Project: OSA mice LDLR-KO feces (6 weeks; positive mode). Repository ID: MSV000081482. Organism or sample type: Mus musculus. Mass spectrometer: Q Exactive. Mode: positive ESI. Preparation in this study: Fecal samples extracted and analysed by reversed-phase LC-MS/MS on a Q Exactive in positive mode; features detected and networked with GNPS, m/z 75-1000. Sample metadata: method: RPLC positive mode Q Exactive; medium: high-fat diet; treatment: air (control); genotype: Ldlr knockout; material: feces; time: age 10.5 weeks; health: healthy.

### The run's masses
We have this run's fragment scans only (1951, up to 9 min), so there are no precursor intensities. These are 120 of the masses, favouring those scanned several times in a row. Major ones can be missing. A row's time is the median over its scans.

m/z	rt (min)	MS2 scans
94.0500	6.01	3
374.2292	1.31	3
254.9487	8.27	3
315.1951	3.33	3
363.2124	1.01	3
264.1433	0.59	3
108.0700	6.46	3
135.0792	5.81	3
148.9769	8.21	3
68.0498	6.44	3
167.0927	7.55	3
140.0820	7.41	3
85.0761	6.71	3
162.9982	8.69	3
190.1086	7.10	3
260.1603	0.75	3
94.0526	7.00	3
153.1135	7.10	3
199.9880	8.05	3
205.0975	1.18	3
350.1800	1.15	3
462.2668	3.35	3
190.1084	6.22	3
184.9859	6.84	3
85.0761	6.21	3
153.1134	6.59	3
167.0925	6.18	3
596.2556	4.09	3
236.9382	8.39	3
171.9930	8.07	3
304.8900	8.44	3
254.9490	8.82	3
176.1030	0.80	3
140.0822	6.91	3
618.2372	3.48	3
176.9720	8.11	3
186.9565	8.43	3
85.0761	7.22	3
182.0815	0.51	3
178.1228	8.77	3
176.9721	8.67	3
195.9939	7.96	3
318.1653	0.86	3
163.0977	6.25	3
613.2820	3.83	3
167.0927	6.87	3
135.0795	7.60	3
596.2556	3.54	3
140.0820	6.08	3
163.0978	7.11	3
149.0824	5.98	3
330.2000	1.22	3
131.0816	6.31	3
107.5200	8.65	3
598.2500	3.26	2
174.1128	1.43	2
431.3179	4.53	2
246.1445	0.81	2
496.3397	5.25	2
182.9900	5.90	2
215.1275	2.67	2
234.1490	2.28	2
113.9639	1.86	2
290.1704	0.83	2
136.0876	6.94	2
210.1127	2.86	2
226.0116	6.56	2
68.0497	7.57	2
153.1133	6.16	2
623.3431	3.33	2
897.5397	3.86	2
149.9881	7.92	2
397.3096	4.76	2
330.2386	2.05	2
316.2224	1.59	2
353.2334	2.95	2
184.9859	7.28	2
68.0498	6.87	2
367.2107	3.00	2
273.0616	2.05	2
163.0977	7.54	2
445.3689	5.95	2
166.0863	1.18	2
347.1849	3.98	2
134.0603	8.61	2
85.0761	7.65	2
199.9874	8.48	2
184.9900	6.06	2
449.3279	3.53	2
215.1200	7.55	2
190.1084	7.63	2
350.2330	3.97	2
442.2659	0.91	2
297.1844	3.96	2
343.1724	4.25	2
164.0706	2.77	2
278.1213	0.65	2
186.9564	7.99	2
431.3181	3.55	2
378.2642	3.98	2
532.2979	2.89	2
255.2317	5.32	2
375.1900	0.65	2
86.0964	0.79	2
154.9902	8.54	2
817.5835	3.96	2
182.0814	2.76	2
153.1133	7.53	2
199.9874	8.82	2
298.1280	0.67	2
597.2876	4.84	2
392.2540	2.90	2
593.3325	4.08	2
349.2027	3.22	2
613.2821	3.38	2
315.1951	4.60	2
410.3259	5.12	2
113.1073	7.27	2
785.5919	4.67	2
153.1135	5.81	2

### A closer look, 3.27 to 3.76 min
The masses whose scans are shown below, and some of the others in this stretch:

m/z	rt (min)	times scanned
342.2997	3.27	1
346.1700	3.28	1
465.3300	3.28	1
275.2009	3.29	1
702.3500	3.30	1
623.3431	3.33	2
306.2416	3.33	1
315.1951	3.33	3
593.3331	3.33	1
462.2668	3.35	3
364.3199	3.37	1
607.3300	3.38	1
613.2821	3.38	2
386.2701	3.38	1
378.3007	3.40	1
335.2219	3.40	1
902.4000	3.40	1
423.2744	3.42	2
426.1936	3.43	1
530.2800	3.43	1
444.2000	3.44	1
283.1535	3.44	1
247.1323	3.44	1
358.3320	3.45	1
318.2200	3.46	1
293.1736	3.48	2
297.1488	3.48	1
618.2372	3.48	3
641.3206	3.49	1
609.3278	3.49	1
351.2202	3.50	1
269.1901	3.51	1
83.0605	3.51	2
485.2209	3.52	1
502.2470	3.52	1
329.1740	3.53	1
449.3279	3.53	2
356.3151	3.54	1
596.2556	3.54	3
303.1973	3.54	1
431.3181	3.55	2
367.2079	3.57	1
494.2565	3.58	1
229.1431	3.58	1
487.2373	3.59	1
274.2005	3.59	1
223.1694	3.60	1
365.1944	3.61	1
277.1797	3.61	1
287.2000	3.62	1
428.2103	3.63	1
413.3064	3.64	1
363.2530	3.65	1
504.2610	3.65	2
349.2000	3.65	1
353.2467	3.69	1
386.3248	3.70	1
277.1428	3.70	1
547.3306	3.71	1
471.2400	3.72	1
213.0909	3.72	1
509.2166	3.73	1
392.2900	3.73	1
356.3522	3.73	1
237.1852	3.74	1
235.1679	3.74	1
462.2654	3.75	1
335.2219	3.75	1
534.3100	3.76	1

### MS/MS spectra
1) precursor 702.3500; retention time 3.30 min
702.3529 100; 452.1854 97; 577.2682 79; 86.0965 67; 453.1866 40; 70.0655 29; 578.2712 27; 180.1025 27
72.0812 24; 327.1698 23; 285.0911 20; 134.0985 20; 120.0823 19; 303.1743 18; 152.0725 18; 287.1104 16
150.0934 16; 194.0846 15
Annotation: Ranked ion formulas (unconfirmed): C41H47F3N3O4+, score 0.83. The first would be C41H46F3N3O4 as [M+H]+. If C41H47F3N3O4+: assigned ions: 287.1104 C14H17F2O4+, 152.0725 C5H11FNO3+, 150.0934 C6H13FNO2+, 134.0985 C6H13FNO+, 120.0823 C5H11FNO+, 86.0965 C5H12N+, 72.0812 C4H10N+, 70.0655 C4H8N+.

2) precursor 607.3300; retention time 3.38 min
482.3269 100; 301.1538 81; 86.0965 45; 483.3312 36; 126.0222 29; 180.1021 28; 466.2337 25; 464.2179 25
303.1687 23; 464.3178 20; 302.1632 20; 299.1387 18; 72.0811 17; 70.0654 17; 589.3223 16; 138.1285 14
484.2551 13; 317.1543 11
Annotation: Precursor loses H2O to 589.3223. Small ions: 138.1285 C9H16N+, 86.0965 C5H12N+, 72.0811 C4H10N+, 70.0654 C4H8N+. Possible markers: 86.0965 (leucine or isoleucine immonium), 70.0654 (proline immonium).

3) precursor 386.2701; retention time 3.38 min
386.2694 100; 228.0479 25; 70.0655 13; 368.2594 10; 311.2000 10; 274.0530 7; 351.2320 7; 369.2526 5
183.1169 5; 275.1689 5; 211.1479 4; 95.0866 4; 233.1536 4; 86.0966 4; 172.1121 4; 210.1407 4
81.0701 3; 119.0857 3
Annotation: Best ion formula, uncertain: C24H36NO3+. This scan alone may not settle the call. (p = 0.68).
Fragment ions:
70.0655 C4H8N+
81.0701 C6H9+
86.0966 C5H12N+
95.0866 C7H11+
119.0857 C9H11+
172.1121 C12H14N+
183.1169 C14H15+
210.1407 C16H18+•
211.1479 C16H19+
233.1536 C15H21O2+
311.2000 C21H27O2+ (loss of C3H9NO)
351.2320 C24H31O2+ (loss of H2O + NH3)
368.2594 C24H34NO2+ (loss of H2O)
386.2694 precursor

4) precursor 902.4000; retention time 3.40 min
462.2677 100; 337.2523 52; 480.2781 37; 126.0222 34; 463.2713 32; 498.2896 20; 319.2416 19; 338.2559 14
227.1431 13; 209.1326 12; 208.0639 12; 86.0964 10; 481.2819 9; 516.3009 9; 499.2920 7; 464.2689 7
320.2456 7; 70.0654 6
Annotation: Small ions: 86.0964 C5H12N+, 70.0654 C4H8N+.

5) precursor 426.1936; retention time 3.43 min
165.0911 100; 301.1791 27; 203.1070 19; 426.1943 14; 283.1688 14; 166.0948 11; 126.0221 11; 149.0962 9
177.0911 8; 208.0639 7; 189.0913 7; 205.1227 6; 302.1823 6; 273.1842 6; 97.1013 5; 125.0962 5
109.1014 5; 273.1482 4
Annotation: Likely formula C21H31NO6S ([M+H]+, ion C21H32NO6S+). (p = 0.83).
Fragment ions:
97.1013 C7H13+
109.1014 C8H13+
125.0962 C8H13O+
126.0221 C2H8NO3S+
149.0962 C10H13O+
165.0911 C10H13O2+
177.0911 C11H13O2+
189.0913 C12H13O2+
203.1070 C13H15O2+
205.1227 C13H17O2+
208.0639 C7H14NO4S+
273.1482 C17H21O3+
273.1842 C18H25O2+
283.1688 C19H23O2+
301.1791 C19H25O3+
426.1943 precursor

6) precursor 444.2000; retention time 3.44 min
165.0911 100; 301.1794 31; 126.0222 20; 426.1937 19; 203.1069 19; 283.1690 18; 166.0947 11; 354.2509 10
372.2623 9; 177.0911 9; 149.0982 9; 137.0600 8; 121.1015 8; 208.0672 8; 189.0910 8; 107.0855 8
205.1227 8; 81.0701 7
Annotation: Small ions: 121.1015 C9H13+, 107.0855 C8H11+, 81.0701 C6H9+.

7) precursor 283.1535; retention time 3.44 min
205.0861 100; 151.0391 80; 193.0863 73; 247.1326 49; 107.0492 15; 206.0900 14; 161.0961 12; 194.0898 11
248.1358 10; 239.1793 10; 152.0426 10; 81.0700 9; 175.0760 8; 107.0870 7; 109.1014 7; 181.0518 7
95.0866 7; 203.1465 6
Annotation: Likely formula C15H22O5 ([M+H]+, ion C15H23O5+). (p = 0.85).
Fragment ions:
81.0700 C6H9+
95.0866 C7H11+
107.0492 C7H7O+
109.1014 C8H13+
151.0391 C8H7O3+
161.0961 C11H13O+
193.0863 C11H13O3+ (loss of C4H10O2)
205.0861 C12H13O3+
247.1326 C15H19O3+ (loss of 2 H2O)

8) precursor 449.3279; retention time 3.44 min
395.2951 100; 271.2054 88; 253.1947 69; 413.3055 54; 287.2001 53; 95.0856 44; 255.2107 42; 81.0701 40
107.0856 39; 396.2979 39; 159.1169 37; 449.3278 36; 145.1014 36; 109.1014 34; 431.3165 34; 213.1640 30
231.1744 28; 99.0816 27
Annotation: Precursor loses H2O to 431.3165, 2 H2O to 413.3055, 3 H2O to 395.2951. Small ions: 159.1169 C12H15+, 145.1014 C11H13+, 109.1014 C8H13+, 107.0856 C8H11+, 99.0816 C6H11O+, 95.0856 C7H11+, 81.0701 C6H9+. Ranked ion formulas (unconfirmed): C26H46N2O2P+, score 0.09.

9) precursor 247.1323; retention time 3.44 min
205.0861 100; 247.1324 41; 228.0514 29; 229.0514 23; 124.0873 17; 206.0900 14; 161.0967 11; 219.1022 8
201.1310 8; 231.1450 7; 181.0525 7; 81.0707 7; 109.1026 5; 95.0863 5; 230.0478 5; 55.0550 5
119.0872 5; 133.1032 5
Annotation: Best ion formula, uncertain: C15H19O3+. The call may need more than this one scan. (p = 0.64).
Fragment ions:
55.0550 C4H7+
81.0707 C6H9+
95.0863 C7H11+
161.0967 C11H13O+ (loss of C4H6O2)
205.0861 C12H13O3+ (loss of C3H6)
219.1022 C13H15O3+ (loss of C2H4)
247.1324 precursor

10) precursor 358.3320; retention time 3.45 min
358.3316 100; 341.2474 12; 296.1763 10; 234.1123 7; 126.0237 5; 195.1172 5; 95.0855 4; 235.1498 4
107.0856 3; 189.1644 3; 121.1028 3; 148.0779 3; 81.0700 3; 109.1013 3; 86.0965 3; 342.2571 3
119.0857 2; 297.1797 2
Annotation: Small ions: 119.0857 C9H11+, 109.1013 C8H13+, 107.0856 C8H11+, 95.0855 C7H11+, 86.0965 C5H12N+, 81.0700 C6H9+. Possible markers: 86.0965 (leucine or isoleucine immonium).

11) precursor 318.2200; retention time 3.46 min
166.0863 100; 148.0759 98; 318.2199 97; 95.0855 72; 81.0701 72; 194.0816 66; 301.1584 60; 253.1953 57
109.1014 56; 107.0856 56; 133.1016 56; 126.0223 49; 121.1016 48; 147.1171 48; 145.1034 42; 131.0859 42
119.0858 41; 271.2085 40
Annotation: Small ions: 147.1171 C11H15+, 133.1016 C10H13+, 131.0859 C10H11+, 121.1016 C9H13+, 119.0858 C9H11+, 109.1014 C8H13+, 107.0856 C8H11+, 95.0855 C7H11+, 81.0701 C6H9+. Ranked ion formulas (unconfirmed): C16H33NO3P+, score 0.12.

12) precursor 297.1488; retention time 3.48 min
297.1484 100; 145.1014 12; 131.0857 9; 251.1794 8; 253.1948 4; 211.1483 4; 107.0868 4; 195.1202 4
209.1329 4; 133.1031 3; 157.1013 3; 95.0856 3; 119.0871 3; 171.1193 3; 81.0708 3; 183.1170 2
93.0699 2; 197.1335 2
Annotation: Best ion formula, uncertain: C19H21O3+. (p = 0.75).
Fragment ions:
81.0708 C6H9+
93.0699 C7H9+
95.0856 C7H11+
107.0868 C8H11+
131.0857 C10H11+
145.1014 C11H13+
157.1013 C12H13+
183.1170 C14H15+
197.1335 C15H17+
209.1329 C16H17+ (loss of C3H4O3)
211.1483 C16H19+ (loss of C3H2O3)
297.1484 precursor

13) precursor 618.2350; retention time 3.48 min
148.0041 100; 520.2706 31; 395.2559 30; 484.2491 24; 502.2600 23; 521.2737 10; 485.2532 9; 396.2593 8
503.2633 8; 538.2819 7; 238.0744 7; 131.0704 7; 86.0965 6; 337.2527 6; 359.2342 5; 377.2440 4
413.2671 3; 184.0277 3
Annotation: [M+Na]+ of C26H45NO10S2; a weak lead is 3-Sulfocholyltaurine, CC(CCC(=O)NCCS(=O)(=O)O)C1CCC2C3C(O)CC4CC(OS(=O)(=O)O)CCC4(C)C3CC(O)C12C or something close to it. (p = 0.52).
Candidates for C26H45NO10S2 [M+Na]+, with the chance of each:
3-Sulfocholyltaurine, CC(CCC(=O)NCCS(=O)(=O)O)C1CCC2C3C(O)CC4CC(OS(=O)(=O)O)CCC4(C)C3CC(O)C12C 14%
CC(CCC(=O)NCCS(=O)(=O)O)C1CCC2C3C(OS(=O)(=O)O)CC4CC(O)CCC4(C)C3CC(O)C12C 9%
CC(CCC(=O)NCCS(=O)(=O)O)C1CCC2C3C(OS(=O)(=O)O)C(O)C4CC(O)CCC4(C)C3CCC12C 7%
something else 70%
Fragment ions:
86.0965 C5H12N+
131.0704 C6H11O3+
238.0744 C8H16NO5S+
520.2706 C26H43NNaO6S+ (loss of H2O4S)
538.2819 C26H45NNaO7S+ (loss of SO3)

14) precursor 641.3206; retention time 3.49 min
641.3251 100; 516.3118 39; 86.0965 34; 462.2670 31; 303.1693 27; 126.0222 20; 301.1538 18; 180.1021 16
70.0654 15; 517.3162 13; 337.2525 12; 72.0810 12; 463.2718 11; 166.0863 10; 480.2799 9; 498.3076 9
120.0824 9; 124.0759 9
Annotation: Small ions: 86.0965 C5H12N+, 72.0810 C4H10N+, 70.0654 C4H8N+. Possible markers: 86.0965 (leucine or isoleucine immonium), 70.0654 (proline immonium).

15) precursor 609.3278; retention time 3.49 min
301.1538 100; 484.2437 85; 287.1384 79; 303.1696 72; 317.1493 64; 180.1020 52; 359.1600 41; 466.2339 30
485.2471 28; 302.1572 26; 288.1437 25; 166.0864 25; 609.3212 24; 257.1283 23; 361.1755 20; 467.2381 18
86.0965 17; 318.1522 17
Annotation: Likely formula C33H44N4O7 ([M+H]+, ion C33H45N4O7+). (p = 0.83).
Candidates for C33H44N4O7 [M+H]+, with the chance of each:
CCC1=C(C)C(Cc2[nH]c(Cc3[nH]c(CC4NC(=O)C(C)=C4CCO)c(C)c3CCC(=O)O)c(CCC(=O)O)c2C)NC1=O 10%
something else 90%
Fragment ions:
86.0965 C5H12N+
166.0864 C9H12NO2+
180.1020 C10H14NO2+
257.1283 C15H17N2O2+
287.1384 C16H19N2O3+
301.1538 C17H21N2O3+
303.1696 C17H23N2O3+
317.1493 C17H21N2O4+
359.1600 C19H23N2O5+
361.1755 C19H25N2O5+
466.2339 C26H32N3O5+
484.2437 C26H34N3O6+

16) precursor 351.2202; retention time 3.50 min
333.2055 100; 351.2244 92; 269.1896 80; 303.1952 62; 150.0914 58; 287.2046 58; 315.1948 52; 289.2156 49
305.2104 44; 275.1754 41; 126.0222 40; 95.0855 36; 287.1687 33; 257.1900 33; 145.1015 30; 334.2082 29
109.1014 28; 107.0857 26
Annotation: Precursor loses CH2O2 + H2O to 287.2046. Small ions: 145.1015 C11H13+, 109.1014 C8H13+, 107.0857 C8H11+, 95.0855 C7H11+.

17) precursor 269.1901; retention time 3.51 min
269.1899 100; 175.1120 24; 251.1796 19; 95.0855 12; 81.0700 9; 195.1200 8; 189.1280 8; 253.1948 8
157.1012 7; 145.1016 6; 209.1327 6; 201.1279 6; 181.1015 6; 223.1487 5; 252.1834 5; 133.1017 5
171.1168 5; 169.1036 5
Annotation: Precursor loses H2O to 251.1796, C2H6O to 223.1487, C5H8 to 201.1279. Small ions: 171.1168 C13H15+, 157.1012 C12H13+, 145.1016 C11H13+, 133.1017 C10H13+, 95.0855 C7H11+, 81.0700 C6H9+.

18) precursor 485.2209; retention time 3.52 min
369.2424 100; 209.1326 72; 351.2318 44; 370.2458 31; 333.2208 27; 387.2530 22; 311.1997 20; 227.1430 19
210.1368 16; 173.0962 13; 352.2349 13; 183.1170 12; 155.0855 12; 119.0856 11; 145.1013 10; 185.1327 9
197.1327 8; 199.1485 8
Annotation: Likely formula C24H36O8S ([M+H]+, ion C24H37O8S+).

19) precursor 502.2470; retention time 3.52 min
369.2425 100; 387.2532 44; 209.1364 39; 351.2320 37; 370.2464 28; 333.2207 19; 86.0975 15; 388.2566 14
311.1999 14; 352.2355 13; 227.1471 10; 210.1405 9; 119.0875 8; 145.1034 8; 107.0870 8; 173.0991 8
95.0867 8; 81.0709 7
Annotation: Elutes with scan 18, and together they fit one molecule, C24H36O8S, as [M+H]+ there and [M+NH4]+ here. The ion is then C24H40NO8S+.

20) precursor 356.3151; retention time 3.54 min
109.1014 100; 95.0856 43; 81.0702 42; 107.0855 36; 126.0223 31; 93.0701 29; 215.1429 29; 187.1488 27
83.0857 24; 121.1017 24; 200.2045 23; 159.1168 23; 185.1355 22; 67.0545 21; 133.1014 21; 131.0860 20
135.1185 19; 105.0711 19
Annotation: Ranked ion formulas (unconfirmed): C21H42NO3+, score 0.55. The first would be C21H41NO3 as [M+H]+. If C21H42NO3+: fragment formulas: 187.1488 C14H19+, 159.1168 C12H15+, 133.1014 C10H13+, 131.0860 C10H11+, 121.1017 C9H13+, 109.1014 C8H13+, 107.0855 C8H11+, 105.0711 C8H9+, 95.0856 C7H11+, 93.0701 C7H9+, 83.0857 C6H11+, 81.0702 C6H9+, 67.0545 C5H7+.

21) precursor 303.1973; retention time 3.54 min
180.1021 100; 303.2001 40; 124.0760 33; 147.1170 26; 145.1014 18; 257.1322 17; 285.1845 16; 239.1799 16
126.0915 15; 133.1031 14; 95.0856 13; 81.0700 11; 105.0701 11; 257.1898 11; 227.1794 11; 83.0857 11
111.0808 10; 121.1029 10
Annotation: Best ion formula, uncertain: C19H27O3+.

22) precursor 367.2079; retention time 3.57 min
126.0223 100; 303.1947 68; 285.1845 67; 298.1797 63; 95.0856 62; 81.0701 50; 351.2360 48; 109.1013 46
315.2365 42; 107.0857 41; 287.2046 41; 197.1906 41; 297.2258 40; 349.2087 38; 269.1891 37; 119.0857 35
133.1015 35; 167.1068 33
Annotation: Best ion formula, uncertain: C18H32NaO6+. This ion alone may not settle the call. (p = 0.72).
Fragment ions:
81.0701 C6H9+
95.0856 C7H11+
107.0857 C8H11+
109.1013 C8H13+
119.0857 C9H11+
133.1015 C10H13+
167.1068 C10H15O2+
197.1906 C13H25O+
298.1797 C16H26O5+•
303.1947 C17H28NaO3+ (loss of CH2O2 + H2O)

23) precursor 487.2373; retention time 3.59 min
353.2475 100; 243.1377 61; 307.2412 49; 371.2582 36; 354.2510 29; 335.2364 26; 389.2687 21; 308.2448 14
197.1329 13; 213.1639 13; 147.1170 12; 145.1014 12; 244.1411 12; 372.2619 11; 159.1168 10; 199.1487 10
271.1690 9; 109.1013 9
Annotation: Likely formula C24H38O8S ([M+H]+, ion C24H39O8S+).

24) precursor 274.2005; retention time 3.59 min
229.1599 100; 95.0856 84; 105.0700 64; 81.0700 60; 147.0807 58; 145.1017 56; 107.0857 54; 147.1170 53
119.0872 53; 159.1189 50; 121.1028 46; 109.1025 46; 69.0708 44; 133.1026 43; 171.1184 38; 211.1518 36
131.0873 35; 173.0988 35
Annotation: Small ions: 95.0856 C7H11+, 81.0700 C6H9+, 69.0708 C5H9+.

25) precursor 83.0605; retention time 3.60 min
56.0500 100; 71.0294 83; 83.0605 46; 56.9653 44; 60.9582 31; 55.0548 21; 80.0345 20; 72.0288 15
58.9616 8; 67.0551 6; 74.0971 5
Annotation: Composition C4H7N2+; not identified further. This scan alone may not settle the call. Much of the strong signal is not assigned to this ion.

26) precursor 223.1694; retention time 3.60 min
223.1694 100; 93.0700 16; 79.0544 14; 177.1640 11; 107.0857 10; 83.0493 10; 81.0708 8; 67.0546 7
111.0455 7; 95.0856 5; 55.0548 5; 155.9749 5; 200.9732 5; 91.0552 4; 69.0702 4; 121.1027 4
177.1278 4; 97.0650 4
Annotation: Precursor loses CH2O2 to 177.1640, C2H6O to 177.1278. Small ions: 107.0857 C8H11+, 95.0856 C7H11+, 93.0700 C7H9+, 91.0552 C7H7+, 81.0708 C6H9+, 79.0544 C6H7+, 69.0702 C5H9+, 67.0546 C5H7+, 55.0548 C4H7+. Possible markers: 91.0552 (benzyl or tropylium).

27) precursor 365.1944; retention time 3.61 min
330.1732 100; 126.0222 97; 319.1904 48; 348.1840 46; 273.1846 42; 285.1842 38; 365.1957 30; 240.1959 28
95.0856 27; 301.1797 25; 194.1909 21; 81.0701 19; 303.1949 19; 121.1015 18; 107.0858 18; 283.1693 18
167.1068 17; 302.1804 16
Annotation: Best ion formula, uncertain: C20H29O6+. (p = 0.58).
Fragment ions:
81.0701 C6H9+
95.0856 C7H11+
107.0858 C8H11+
121.1015 C9H13+
167.1068 C10H15O2+
273.1846 C18H25O2+ (loss of C2H4O4)
283.1693 C19H23O2+
285.1842 C19H25O2+ (loss of CH4O4)
301.1797 C19H25O3+ (loss of CH2O2 + H2O)
303.1949 C19H27O3+ (loss of CH2O3)
319.1904 C19H27O4+ (loss of CH2O2)
365.1957 precursor

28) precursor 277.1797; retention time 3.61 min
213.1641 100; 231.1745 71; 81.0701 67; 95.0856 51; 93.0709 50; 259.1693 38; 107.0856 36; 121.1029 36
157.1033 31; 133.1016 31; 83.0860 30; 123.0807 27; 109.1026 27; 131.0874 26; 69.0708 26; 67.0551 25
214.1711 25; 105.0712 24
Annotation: Precursor loses H2O to 259.1693, CH2O2 to 231.1745, CH2O2 + H2O to 213.1641. Small ions: 133.1016 C10H13+, 107.0856 C8H11+, 95.0856 C7H11+, 93.0709 C7H9+, 83.0860 C6H11+, 81.0701 C6H9+, 69.0708 C5H9+, 67.0551 C5H7+.

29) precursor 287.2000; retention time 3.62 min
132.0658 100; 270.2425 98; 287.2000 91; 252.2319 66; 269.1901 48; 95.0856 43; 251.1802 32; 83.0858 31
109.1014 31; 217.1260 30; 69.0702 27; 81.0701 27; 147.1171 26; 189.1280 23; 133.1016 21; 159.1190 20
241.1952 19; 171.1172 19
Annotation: Best ion formula, uncertain: C19H27O2+.

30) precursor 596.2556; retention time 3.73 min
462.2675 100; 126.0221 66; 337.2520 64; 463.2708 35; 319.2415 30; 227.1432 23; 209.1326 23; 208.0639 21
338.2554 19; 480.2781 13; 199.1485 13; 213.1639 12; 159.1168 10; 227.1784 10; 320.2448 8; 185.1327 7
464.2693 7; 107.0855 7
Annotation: This mass peaks at the same time as that of scan 13, and the two masses fit one molecule, C26H45NO10S2, as [M+Na]+ there and [M+H]+ here. [M+H]+ of C26H45NO10S2; a weak lead is 3-Sulfocholyltaurine, CC(CCC(=O)NCCS(=O)(=O)O)C1CCC2C3C(O)CC4CC(OS(=O)(=O)O)CCC4(C)C3CC(O)C12C or something close to it. (p = 0.52). Class: Steroids and steroid derivatives.
Candidates for C26H45NO10S2 [M+H]+, with the chance of each:
3-Sulfocholyltaurine, CC(CCC(=O)NCCS(=O)(=O)O)C1CCC2C3C(O)CC4CC(OS(=O)(=O)O)CCC4(C)C3CC(O)C12C 40%
CC(CCC(=O)NCCS(=O)(=O)O)C1CCC2C3C(OS(=O)(=O)O)CC4CC(O)CCC4(C)C3CC(O)C12C 13%
CC(CCC(=O)NCCS(=O)(=O)O)C1CCC2C3C(OS(=O)(=O)O)C(O)C4CC(O)CCC4(C)C3CCC12C 6%
something else 41%
Fragment ions:
107.0855 C8H11+
126.0221 C2H8NO3S+
159.1168 C12H15+
185.1327 C14H17+
199.1485 C15H19+
208.0639 C7H14NO4S+
209.1326 C16H17+
213.1639 C16H21+
227.1432 C16H19O+
227.1784 C17H23+
319.2415 C24H31+
337.2520 C24H33O+

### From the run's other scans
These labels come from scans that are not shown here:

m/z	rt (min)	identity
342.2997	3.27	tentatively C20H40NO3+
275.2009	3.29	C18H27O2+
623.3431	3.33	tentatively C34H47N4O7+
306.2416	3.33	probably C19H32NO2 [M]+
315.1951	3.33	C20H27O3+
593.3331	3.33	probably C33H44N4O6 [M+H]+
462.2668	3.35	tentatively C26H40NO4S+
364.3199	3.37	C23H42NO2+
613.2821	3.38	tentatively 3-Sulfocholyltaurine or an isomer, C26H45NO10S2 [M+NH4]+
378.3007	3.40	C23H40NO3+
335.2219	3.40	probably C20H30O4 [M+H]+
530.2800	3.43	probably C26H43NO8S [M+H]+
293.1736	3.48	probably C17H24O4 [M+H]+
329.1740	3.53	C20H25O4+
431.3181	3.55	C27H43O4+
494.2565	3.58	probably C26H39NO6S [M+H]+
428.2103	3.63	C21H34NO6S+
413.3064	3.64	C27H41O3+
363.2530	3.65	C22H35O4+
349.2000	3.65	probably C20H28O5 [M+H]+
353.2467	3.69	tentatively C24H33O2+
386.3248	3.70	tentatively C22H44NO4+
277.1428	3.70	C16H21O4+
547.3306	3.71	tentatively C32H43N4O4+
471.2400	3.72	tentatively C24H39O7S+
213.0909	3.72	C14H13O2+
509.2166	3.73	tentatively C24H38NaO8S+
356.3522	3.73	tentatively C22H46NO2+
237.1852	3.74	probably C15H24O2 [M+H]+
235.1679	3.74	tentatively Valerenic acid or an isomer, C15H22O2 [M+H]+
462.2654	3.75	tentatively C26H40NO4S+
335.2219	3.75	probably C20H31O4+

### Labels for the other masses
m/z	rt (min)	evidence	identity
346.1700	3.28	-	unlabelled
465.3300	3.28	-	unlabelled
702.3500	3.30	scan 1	unlabelled
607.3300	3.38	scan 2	unlabelled
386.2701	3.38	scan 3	tentatively C24H36NO3+
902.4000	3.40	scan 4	unlabelled
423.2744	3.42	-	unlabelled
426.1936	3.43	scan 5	probably C21H31NO6S [M+H]+
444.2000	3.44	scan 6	unlabelled
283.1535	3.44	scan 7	probably C15H22O5 [M+H]+
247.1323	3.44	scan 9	tentatively C15H19O3+
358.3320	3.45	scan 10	unlabelled
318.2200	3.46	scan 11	unlabelled
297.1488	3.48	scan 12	tentatively C19H21O3+
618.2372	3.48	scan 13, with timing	probably [M+Na]+ of the molecule that gives 596.2556 (tentatively 3-Sulfocholyltaurine or an isomer)
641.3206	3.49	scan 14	unlabelled
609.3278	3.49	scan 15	probably C33H44N4O7 [M+H]+
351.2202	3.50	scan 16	unlabelled
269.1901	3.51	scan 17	unlabelled
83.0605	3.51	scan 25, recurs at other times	probably C4H7N2+ (the spectrum may be mixed) (perhaps background, or a peak's tail)
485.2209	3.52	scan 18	probably C24H36O8S [M+H]+
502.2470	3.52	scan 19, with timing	probably [M+NH4]+ of the molecule that gives 485.2209 (C24H36O8S)
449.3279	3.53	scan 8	unlabelled
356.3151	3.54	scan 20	unlabelled
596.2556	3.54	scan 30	tentatively 3-Sulfocholyltaurine or an isomer, C26H45NO10S2 [M+H]+
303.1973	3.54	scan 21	tentatively C19H27O3+
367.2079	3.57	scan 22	tentatively C18H32NaO6+
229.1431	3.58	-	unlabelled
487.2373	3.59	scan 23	probably C24H38O8S [M+H]+
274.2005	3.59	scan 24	unlabelled
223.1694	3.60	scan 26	unlabelled
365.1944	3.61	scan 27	tentatively C20H29O6+
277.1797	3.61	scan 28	unlabelled
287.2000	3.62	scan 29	tentatively C19H27O2+
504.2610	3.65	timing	probably [M+NH4]+ of the molecule that gives 487.2373 (C24H38O8S)
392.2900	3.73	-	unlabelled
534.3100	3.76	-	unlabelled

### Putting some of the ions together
- At 3.52 min, 2 masses probably come from one molecule, C24H36O8S: 485.2209 [M+H]+ and 502.2470 [M+NH4]+.
- At 3.54 min, 2 masses probably come from one molecule, tentatively 3-Sulfocholyltaurine or an isomer (C26H45NO10S2): 596.2556 [M+H]+ and 618.2372 [M+Na]+.
- At 3.59 min, 2 masses probably come from one molecule, C24H38O8S: 487.2373 [M+H]+ and 504.2610 [M+NH4]+.